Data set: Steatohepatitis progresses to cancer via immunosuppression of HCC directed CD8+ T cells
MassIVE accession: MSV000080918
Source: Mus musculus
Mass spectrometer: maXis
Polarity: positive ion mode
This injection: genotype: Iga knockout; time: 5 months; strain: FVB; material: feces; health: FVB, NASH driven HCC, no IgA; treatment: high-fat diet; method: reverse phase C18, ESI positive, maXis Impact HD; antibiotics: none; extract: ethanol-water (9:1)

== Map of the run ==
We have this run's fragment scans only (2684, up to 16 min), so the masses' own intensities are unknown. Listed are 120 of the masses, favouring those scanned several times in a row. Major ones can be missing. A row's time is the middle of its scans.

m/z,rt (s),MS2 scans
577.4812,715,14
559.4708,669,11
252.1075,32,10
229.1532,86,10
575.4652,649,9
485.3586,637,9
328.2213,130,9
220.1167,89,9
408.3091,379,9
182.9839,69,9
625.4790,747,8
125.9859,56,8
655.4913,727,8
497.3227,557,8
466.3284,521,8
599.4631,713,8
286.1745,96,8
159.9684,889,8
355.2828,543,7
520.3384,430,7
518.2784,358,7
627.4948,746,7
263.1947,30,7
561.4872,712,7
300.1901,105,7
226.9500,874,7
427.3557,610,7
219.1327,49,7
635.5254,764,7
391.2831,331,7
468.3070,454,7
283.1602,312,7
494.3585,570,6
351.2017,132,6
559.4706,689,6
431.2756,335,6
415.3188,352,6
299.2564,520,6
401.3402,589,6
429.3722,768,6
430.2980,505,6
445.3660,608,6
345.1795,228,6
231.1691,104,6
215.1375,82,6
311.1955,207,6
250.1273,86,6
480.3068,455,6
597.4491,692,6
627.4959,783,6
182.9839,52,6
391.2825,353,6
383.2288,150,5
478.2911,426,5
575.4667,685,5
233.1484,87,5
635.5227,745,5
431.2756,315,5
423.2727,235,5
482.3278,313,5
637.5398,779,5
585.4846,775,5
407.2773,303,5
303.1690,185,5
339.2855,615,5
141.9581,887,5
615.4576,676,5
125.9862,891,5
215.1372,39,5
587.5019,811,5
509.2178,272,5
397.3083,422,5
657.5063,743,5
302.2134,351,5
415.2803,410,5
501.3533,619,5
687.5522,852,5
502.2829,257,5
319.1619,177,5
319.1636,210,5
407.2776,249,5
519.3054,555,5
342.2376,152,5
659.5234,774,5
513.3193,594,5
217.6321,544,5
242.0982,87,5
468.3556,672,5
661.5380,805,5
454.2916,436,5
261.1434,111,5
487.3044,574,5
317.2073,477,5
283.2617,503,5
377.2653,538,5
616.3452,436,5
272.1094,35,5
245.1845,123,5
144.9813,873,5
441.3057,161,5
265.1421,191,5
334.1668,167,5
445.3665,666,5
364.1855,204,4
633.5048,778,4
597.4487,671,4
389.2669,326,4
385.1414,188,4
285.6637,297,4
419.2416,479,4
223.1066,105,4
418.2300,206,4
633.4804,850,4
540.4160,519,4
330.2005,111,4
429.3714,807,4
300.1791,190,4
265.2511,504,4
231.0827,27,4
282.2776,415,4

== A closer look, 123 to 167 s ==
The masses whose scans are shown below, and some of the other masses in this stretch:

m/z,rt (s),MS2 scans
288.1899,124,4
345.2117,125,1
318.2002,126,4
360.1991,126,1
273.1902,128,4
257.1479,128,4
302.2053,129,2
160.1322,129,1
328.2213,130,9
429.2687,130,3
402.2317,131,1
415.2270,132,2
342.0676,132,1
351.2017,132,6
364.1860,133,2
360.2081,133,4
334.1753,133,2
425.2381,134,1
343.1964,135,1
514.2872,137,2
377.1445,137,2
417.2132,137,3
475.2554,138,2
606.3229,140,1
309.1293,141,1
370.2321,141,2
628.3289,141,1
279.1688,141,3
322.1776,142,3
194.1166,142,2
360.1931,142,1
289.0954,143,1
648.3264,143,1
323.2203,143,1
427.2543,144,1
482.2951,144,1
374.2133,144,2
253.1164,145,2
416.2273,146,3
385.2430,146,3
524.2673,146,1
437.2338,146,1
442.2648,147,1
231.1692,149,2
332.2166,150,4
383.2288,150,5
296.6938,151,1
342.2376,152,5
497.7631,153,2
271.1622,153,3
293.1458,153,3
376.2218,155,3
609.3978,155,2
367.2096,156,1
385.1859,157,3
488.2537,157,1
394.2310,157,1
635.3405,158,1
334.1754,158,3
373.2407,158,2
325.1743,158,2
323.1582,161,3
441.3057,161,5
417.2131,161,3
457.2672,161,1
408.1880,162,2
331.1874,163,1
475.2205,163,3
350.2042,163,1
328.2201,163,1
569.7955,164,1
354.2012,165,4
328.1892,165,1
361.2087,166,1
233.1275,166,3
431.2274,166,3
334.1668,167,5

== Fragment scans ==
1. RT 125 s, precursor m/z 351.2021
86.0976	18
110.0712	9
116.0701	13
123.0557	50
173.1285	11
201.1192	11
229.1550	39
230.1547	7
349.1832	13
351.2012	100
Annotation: Low-mass fragments fit 116.0701 C5H10NO2+.

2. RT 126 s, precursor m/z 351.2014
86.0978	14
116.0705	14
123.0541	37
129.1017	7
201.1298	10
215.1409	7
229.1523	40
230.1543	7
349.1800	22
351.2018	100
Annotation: Ion formula probably C17H27N4O4+. This scan alone may not settle the call.
Peaks: 351.2018 C17H27N4O4+ precursor; 229.1523 C11H21N2O3+ (C6H6N2O lost); 129.1017 C6H13N2O+; 123.0541 C6H7N2O+; 116.0705 C5H10NO2+

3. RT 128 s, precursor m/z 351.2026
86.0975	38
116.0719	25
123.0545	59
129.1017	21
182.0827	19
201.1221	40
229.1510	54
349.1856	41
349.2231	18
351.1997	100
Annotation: Ion formula probably C17H27N4O4+. This scan alone may not settle the call.

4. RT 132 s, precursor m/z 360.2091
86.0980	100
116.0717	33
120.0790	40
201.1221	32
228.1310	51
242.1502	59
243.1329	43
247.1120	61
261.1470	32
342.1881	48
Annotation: Unknown.

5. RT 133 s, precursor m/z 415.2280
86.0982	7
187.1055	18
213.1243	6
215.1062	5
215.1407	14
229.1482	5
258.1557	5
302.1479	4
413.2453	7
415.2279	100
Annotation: No annotation.

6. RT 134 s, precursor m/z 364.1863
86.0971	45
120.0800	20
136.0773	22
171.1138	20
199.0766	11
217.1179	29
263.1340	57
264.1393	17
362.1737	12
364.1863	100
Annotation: Ion formula probably C18H26N3O5+. This scan alone may not settle the call.

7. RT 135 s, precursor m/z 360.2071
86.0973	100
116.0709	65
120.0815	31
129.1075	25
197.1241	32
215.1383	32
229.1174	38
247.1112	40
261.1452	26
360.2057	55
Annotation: Low-mass fragments fit 116.0709 C5H10NO2+.

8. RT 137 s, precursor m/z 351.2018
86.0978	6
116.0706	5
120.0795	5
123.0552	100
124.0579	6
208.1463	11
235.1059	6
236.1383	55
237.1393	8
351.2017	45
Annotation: Ion formula probably C17H27N4O4+.
Peaks: 351.2017 C17H27N4O4+ precursor; 236.1383 C12H18N3O2+ (C5H9NO2 lost); 235.1059 C12H15N2O3+ (C5H12N2O lost); 123.0552 C6H7N2O+; 120.0795 C8H10N+; 116.0706 C5H10NO2+

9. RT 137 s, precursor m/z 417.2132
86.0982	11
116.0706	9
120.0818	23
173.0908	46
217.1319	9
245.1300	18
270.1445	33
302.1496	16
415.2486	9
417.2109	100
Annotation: [M+H]+ of C21H28N4O5; a weak lead is NC(Cc1ccccc1)C(=O)N1CCCC1C(=O)NCC(=O)N1CCCC1C(=O)O or something close to it.
Peaks: 417.2109 C21H29N4O5+ precursor; 302.1496 C16H20N3O3+ (C5H9NO2 lost); 270.1445 C12H20N3O4+ (C9H9NO lost); 245.1300 C19H17+; 217.1319 C13H17N2O+; 173.0908 C7H13N2O3+; 116.0706 C5H10NO2+

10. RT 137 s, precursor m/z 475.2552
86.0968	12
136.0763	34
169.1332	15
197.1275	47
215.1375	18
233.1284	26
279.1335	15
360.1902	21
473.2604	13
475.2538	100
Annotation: Likely formula C24H34N4O6 ([M+H]+, ion C24H35N4O6+). Likely class: Polypeptides.
Structure candidates for C24H34N4O6 [M+H]+, most likely first: CC(C)C(N)C(=O)N1CCCC1C(=O)NC(Cc1ccc(O)cc1)C(=O)N1CCCC1C(=O)O (in silico) (15%); other (85%)
Peaks: 475.2538 C24H35N4O6+ precursor; 360.1902 C19H26N3O4+ (C5H9NO2 lost); 279.1335 C14H19N2O4+ (C10H16N2O2 lost); 233.1284 C13H17N2O2+; 215.1375 C10H19N2O3+; 197.1275 C10H17N2O2+; 169.1332 C9H17N2O+; 86.0968 C5H12N+

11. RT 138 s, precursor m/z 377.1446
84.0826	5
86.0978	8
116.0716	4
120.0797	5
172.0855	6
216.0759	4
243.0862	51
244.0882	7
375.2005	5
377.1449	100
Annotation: Tentatively Riboflavin, Cc1cc2nc3c(=O)[nH]c(=O)nc-3n(CC(O)C(O)C(O)CO)c2cc1C (C17H20N4O6, [M+H]+). Likely class: Pteridines and derivatives.
Structure candidates for C17H20N4O6 [M+H]+, most likely first: Riboflavin, Cc1cc2nc3c(=O)[nH]c(=O)nc-3n(CC(O)C(O)C(O)CO)c2cc1C (58%); Cc1ccc2c(nc3c(=O)[nH]c(=O)nc-3n2CC(O)C(O)C(O)CO)c1C (9%); C=c1nc2c(c(=O)[nH]1)=Nc1cc(C)c(O)cc1N2CC(O)C(O)C(O)CO (3%); other (30%)
Peaks: 377.1449 C17H21N4O6+ precursor; 216.0759 C11H10N3O2+ (C6H11NO4 lost); 172.0855 C10H10N3+; 120.0797 C8H10N+

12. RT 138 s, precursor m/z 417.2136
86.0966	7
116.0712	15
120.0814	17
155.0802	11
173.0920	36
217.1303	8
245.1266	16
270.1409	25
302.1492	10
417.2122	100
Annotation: [M+H]+ of C21H28N4O5; a weak lead is NC(Cc1ccccc1)C(=O)N1CCCC1C(=O)NCC(=O)N1CCCC1C(=O)O or something close to it.
Peaks: 417.2122 C21H29N4O5+ precursor; 302.1492 C16H20N3O3+ (C5H9NO2 lost); 245.1266 C14H17N2O2+ (C7H12N2O3 lost); 173.0920 C7H13N2O3+; 155.0802 C7H11N2O2+; 86.0966 C5H12N+

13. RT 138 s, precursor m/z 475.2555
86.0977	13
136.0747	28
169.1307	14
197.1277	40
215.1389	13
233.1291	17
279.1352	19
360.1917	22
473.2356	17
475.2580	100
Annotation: Unassigned.

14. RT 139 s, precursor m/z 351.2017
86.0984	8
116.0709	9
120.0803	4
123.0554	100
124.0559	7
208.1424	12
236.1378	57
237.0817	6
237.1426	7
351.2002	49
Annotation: Ion formula probably C17H27N4O4+.
Peaks: 351.2002 C17H27N4O4+ precursor; 236.1378 C12H18N3O2+ (C5H9NO2 lost); 208.1424 C11H18N3O+ (C6H9NO3 lost); 123.0554 C6H7N2O+; 120.0803 C8H10N+; 116.0709 C5H10NO2+

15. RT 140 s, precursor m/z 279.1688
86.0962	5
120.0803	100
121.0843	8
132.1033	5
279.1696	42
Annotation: [M+H]+ of C15H22N2O3; a weak lead is H-Phe-Leu-OH, CC(C)CC(NC(=O)C(N)Cc1ccccc1)C(=O)O or something close to it. Likely class: Carboxylic acids and derivatives.
Peaks: 279.1696 C15H23N2O3+ precursor; 120.0803 C8H10N+ (C7H13NO3 lost); 86.0962 C5H12N+ (C10H11NO3 lost)

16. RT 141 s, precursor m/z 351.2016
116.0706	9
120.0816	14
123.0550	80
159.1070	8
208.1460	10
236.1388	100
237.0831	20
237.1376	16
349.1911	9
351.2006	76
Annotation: Ion formula probably C17H27N4O4+.
Peaks: 351.2006 C17H27N4O4+ precursor; 237.1376 C16H17N2+; 236.1388 C12H18N3O2+ (C5H9NO2 lost); 123.0550 C6H7N2O+; 116.0706 C5H10NO2+

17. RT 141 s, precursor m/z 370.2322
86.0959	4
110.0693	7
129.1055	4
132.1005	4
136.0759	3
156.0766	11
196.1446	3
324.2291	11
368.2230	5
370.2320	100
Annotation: Ion formula probably C18H32N3O5+. This scan alone may not settle the call.

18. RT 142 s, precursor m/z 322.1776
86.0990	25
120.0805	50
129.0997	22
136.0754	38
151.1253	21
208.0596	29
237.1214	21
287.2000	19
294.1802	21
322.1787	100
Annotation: Low-mass fragments fit 136.0754 C8H10NO+, 120.0805 C8H10N+. Possible markers: 136.0754 (tyrosine immonium), 120.0805 (phenylalanine immonium).

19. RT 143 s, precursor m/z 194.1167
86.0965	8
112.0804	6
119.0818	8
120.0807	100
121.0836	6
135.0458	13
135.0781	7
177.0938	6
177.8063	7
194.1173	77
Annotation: Likely formula C11H15NO2 ([M+H]+, ion C11H16NO2+). This scan alone may not settle the call.
Structure candidates for C11H15NO2 [M+H]+, most likely first: COCCc1ccc(NC(C)=O)cc1 (in silico) (7%); Ethyl L-phenylalanate, CCOC(=O)C(N)Cc1ccccc1 (4%); other (89%)
Peaks: 194.1173 C11H16NO2+ precursor; 120.0807 C8H10N+ (C3H6O2 lost); 86.0965 C5H12N+ (C6H4O2 lost)

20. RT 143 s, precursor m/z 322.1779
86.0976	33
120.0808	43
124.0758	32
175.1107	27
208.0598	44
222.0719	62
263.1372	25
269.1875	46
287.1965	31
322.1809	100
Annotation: Low-mass fragments fit 124.0758 C7H10NO+, 120.0808 C8H10N+. Possible markers: 120.0808 (phenylalanine immonium).

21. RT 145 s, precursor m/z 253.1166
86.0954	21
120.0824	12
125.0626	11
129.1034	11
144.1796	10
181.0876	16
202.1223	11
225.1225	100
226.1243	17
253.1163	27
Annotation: Ion formula probably C12H17N2O4+.
Peaks: 253.1163 C12H17N2O4+ precursor; 225.1225 C11H17N2O3+ (CO lost); 86.0954 C5H12N+ (C7H5NO4 lost)

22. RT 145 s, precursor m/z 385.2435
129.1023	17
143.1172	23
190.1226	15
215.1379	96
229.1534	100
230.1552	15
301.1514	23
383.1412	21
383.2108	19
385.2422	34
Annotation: Likely formula C18H32N4O5 ([M+H]+, ion C18H33N4O5+). Likely class: Polypeptides. This scan alone may not settle the call.
Peaks: 385.2422 C18H33N4O5+ precursor; 229.1534 C11H21N2O3+ (C7H12N2O2 lost); 215.1379 C10H19N2O3+ (C8H14N2O2 lost); 190.1226 C12H16NO+ (C6H17N3O4 lost); 143.1172 C7H15N2O+; 129.1023 C6H13N2O+

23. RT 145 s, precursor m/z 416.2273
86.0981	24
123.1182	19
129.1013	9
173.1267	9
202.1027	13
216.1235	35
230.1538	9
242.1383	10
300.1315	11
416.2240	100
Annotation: Ion formula probably C20H34NO8+. This scan alone may not settle the call.

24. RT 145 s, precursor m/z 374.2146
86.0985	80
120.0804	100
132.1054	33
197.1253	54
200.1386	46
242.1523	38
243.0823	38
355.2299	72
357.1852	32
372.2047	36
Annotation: Low-mass fragments fit 120.0804 C8H10N+. Possible markers: 120.0804 (phenylalanine immonium).

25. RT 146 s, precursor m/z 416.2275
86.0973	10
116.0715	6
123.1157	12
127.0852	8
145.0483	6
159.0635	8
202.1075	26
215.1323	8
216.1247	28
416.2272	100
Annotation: Ion formula probably C20H34NO8+. This scan alone may not settle the call.

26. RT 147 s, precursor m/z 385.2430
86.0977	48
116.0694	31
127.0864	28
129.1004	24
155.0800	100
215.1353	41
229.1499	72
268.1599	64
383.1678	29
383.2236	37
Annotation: Ion formula probably C18H33N4O5+.

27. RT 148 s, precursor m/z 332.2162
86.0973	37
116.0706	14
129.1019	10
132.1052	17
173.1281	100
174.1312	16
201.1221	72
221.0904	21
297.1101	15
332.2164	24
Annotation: Likely formula C15H29N3O5 ([M+H]+, ion C15H30N3O5+). This scan alone may not settle the call.
Peaks: 332.2164 C15H30N3O5+ precursor; 201.1221 C9H17N2O3+ (C6H13NO2 lost); 173.1281 C8H17N2O2+ (C7H13NO3 lost); 129.1019 C6H13N2O+; 116.0706 C5H10NO2+

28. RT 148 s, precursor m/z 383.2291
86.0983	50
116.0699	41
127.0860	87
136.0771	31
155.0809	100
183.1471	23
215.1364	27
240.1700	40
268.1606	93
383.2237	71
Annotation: Ion formula probably C18H31N4O5+. This scan alone may not settle the call.

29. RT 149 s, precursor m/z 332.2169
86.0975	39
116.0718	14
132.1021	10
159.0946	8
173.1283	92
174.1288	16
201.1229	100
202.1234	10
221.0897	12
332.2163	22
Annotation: Likely formula C15H29N3O5 ([M+H]+, ion C15H30N3O5+). This scan alone may not settle the call.
Peaks: 332.2163 C15H30N3O5+ precursor; 201.1229 C9H17N2O3+ (C6H13NO2 lost); 173.1283 C8H17N2O2+ (C7H13NO3 lost); 132.1021 C6H14NO2+

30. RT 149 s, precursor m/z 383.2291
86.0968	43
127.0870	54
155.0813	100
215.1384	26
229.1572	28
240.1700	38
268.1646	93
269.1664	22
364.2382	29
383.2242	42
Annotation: Likely formula C18H30N4O5 ([M+H]+, ion C18H31N4O5+).
Peaks: 383.2242 C18H31N4O5+ precursor; 268.1646 C13H22N3O3+ (C5H9NO2 lost); 240.1700 C12H22N3O2+ (C6H9NO3 lost); 229.1572 C16H21O+ (C2H10N4O4 lost); 215.1384 C10H19N2O3+ (C8H12N2O2 lost); 155.0813 C7H11N2O2+; 127.0870 C6H11N2O+; 86.0968 C5H12N+

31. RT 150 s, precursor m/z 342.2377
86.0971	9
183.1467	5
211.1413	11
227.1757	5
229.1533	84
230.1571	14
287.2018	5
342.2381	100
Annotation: Likely diprotin A, CCC(C)C(N)C(=O)N1CCCC1C(=O)NC(C(=O)O)C(C)CC or a close isomer (C17H31N3O4, [M+H]+). This scan alone may not settle the call.
Structure candidates for C17H31N3O4 [M+H]+, most likely first: diprotin A, CCC(C)C(N)C(=O)N1CCCC1C(=O)NC(C(=O)O)C(C)CC (14%); other (86%)
Peaks: 342.2381 C17H32N3O4+ precursor; 229.1533 C11H21N2O3+ (C6H11NO lost); 227.1757 C12H23N2O2+ (C5H9NO2 lost)

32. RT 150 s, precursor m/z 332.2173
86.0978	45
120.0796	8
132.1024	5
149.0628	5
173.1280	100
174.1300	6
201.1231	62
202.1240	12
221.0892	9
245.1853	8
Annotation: Likely formula C15H29N3O5 ([M+H]+, ion C15H30N3O5+). This scan alone may not settle the call.
Peaks: 245.1853 C12H25N2O3+ (C3H5NO2 lost); 201.1231 C9H17N2O3+ (C6H13NO2 lost); 173.1280 C8H17N2O2+ (C7H13NO3 lost); 120.0796 C8H10N+

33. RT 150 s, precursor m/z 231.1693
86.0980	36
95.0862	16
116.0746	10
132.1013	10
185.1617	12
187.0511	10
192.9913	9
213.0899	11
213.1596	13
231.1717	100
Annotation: Precursor loses H2O to 213.1596.

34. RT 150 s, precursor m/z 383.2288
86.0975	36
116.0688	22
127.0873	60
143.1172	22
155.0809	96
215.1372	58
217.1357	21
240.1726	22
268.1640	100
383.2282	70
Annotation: Likely formula C18H30N4O5 ([M+H]+, ion C18H31N4O5+).
Peaks: 383.2282 C18H31N4O5+ precursor; 268.1640 C13H22N3O3+ (C5H9NO2 lost); 240.1726 C17H22N+; 215.1372 C10H19N2O3+ (C8H12N2O2 lost); 155.0809 C7H11N2O2+; 143.1172 C7H15N2O+

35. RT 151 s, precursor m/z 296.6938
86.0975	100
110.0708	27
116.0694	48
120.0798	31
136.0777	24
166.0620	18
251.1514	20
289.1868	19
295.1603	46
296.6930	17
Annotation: Not annotated.

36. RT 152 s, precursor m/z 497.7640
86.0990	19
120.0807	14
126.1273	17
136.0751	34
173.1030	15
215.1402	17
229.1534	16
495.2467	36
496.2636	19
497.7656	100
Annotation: Low-mass fragments fit 126.1273 C8H16N+, 120.0807 C8H10N+. Possible markers: 120.0807 (phenylalanine immonium).

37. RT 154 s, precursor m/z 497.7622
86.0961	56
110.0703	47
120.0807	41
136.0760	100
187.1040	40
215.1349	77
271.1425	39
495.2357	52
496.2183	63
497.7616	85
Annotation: Low-mass fragments fit 136.0760 C8H10NO+, 120.0807 C8H10N+, 110.0703 C5H8N3+, 86.0961 C5H12N+. Possible markers: 136.0760 (tyrosine immonium), 120.0807 (phenylalanine immonium), 110.0703 (histidine immonium).

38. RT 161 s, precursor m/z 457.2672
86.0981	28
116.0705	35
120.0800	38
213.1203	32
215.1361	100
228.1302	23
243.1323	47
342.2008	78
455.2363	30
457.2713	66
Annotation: Low-mass fragments fit 120.0800 C8H10N+, 116.0705 C5H10NO2+. Possible markers: 120.0800 (phenylalanine immonium).

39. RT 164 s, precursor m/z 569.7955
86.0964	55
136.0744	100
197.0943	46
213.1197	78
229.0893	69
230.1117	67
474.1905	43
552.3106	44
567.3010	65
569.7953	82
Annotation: Low-mass fragments fit 86.0964 C5H12N+. Possible markers: 86.0964 (leucine or isoleucine immonium).

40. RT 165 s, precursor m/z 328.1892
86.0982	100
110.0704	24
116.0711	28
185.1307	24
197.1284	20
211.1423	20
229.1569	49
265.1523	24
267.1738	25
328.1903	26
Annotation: Ion formula probably C20H26NO3+. Some main peaks are unassigned, so the spectrum may be mixed.

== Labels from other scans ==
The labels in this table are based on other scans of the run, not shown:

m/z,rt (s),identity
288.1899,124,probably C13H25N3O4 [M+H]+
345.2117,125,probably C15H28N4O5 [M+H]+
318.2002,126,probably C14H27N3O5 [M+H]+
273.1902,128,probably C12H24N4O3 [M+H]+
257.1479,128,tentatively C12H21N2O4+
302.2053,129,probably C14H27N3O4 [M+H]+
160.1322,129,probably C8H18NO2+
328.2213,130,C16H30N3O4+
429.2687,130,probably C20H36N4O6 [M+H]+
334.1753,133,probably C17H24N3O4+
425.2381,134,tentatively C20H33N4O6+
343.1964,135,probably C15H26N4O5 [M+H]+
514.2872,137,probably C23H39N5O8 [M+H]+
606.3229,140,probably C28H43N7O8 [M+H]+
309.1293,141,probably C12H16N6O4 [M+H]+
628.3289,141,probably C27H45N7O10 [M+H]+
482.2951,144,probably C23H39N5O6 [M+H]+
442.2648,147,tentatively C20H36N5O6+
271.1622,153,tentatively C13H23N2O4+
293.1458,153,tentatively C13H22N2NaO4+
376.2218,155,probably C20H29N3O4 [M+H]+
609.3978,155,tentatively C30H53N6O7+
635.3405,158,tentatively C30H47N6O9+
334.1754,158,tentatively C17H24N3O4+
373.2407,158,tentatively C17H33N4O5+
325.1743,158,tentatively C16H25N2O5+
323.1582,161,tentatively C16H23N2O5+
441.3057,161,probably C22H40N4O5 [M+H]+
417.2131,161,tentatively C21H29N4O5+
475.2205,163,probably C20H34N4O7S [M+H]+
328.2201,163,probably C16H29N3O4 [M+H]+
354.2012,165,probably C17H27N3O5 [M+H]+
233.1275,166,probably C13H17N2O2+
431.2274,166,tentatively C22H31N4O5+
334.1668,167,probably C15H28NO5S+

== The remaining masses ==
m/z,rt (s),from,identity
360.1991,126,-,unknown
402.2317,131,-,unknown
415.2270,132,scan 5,unknown
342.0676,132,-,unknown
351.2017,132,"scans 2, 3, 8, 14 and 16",tentatively C17H27N4O4+
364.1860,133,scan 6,tentatively C18H26N3O5+
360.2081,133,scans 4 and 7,unknown
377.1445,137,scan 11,"tentatively Riboflavin, C17H20N4O6 [M+H]+"
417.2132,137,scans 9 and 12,"tentatively NC(Cc1ccccc1)C(=O)N1CCCC1C(=O)NCC(=O)N1CCCC1C(=O)O or an isomer, C21H28N4O5 [M+H]+"
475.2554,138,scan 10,probably C24H34N4O6 [M+H]+
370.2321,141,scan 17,tentatively C18H32N3O5+
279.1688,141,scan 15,"tentatively H-Phe-Leu-OH or an isomer, C15H22N2O3 [M+H]+"
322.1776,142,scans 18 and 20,unknown
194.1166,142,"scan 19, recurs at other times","probably C11H15NO2 [M+H]+ (perhaps background, or a peak's tail)"
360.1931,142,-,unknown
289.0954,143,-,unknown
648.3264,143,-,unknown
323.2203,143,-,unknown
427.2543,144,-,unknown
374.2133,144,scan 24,unknown
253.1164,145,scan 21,tentatively C12H17N2O4+
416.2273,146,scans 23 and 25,tentatively C20H34NO8+
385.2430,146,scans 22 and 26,probably C18H32N4O5 [M+H]+
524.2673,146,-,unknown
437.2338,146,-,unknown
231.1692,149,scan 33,unknown
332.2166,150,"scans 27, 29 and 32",probably C15H29N3O5 [M+H]+
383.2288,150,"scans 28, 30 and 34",probably C18H30N4O5 [M+H]+
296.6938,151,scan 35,unknown
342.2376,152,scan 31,"likely diprotin A or an isomer, C17H31N3O4 [M+H]+"
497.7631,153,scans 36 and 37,unknown
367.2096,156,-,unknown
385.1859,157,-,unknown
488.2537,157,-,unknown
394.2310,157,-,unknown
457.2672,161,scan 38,unknown
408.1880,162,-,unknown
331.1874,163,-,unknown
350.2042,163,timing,probably [M+Na]+ of the molecule that gives 328.2201 (C16H29N3O4)
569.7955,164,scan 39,unknown
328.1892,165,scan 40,tentatively C20H26NO3+ (the spectrum may be mixed)
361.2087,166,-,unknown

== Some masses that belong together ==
- At 163 s, 2 masses probably come from one molecule, C16H29N3O4: 328.2201 [M+H]+ and 350.2042 [M+Na]+.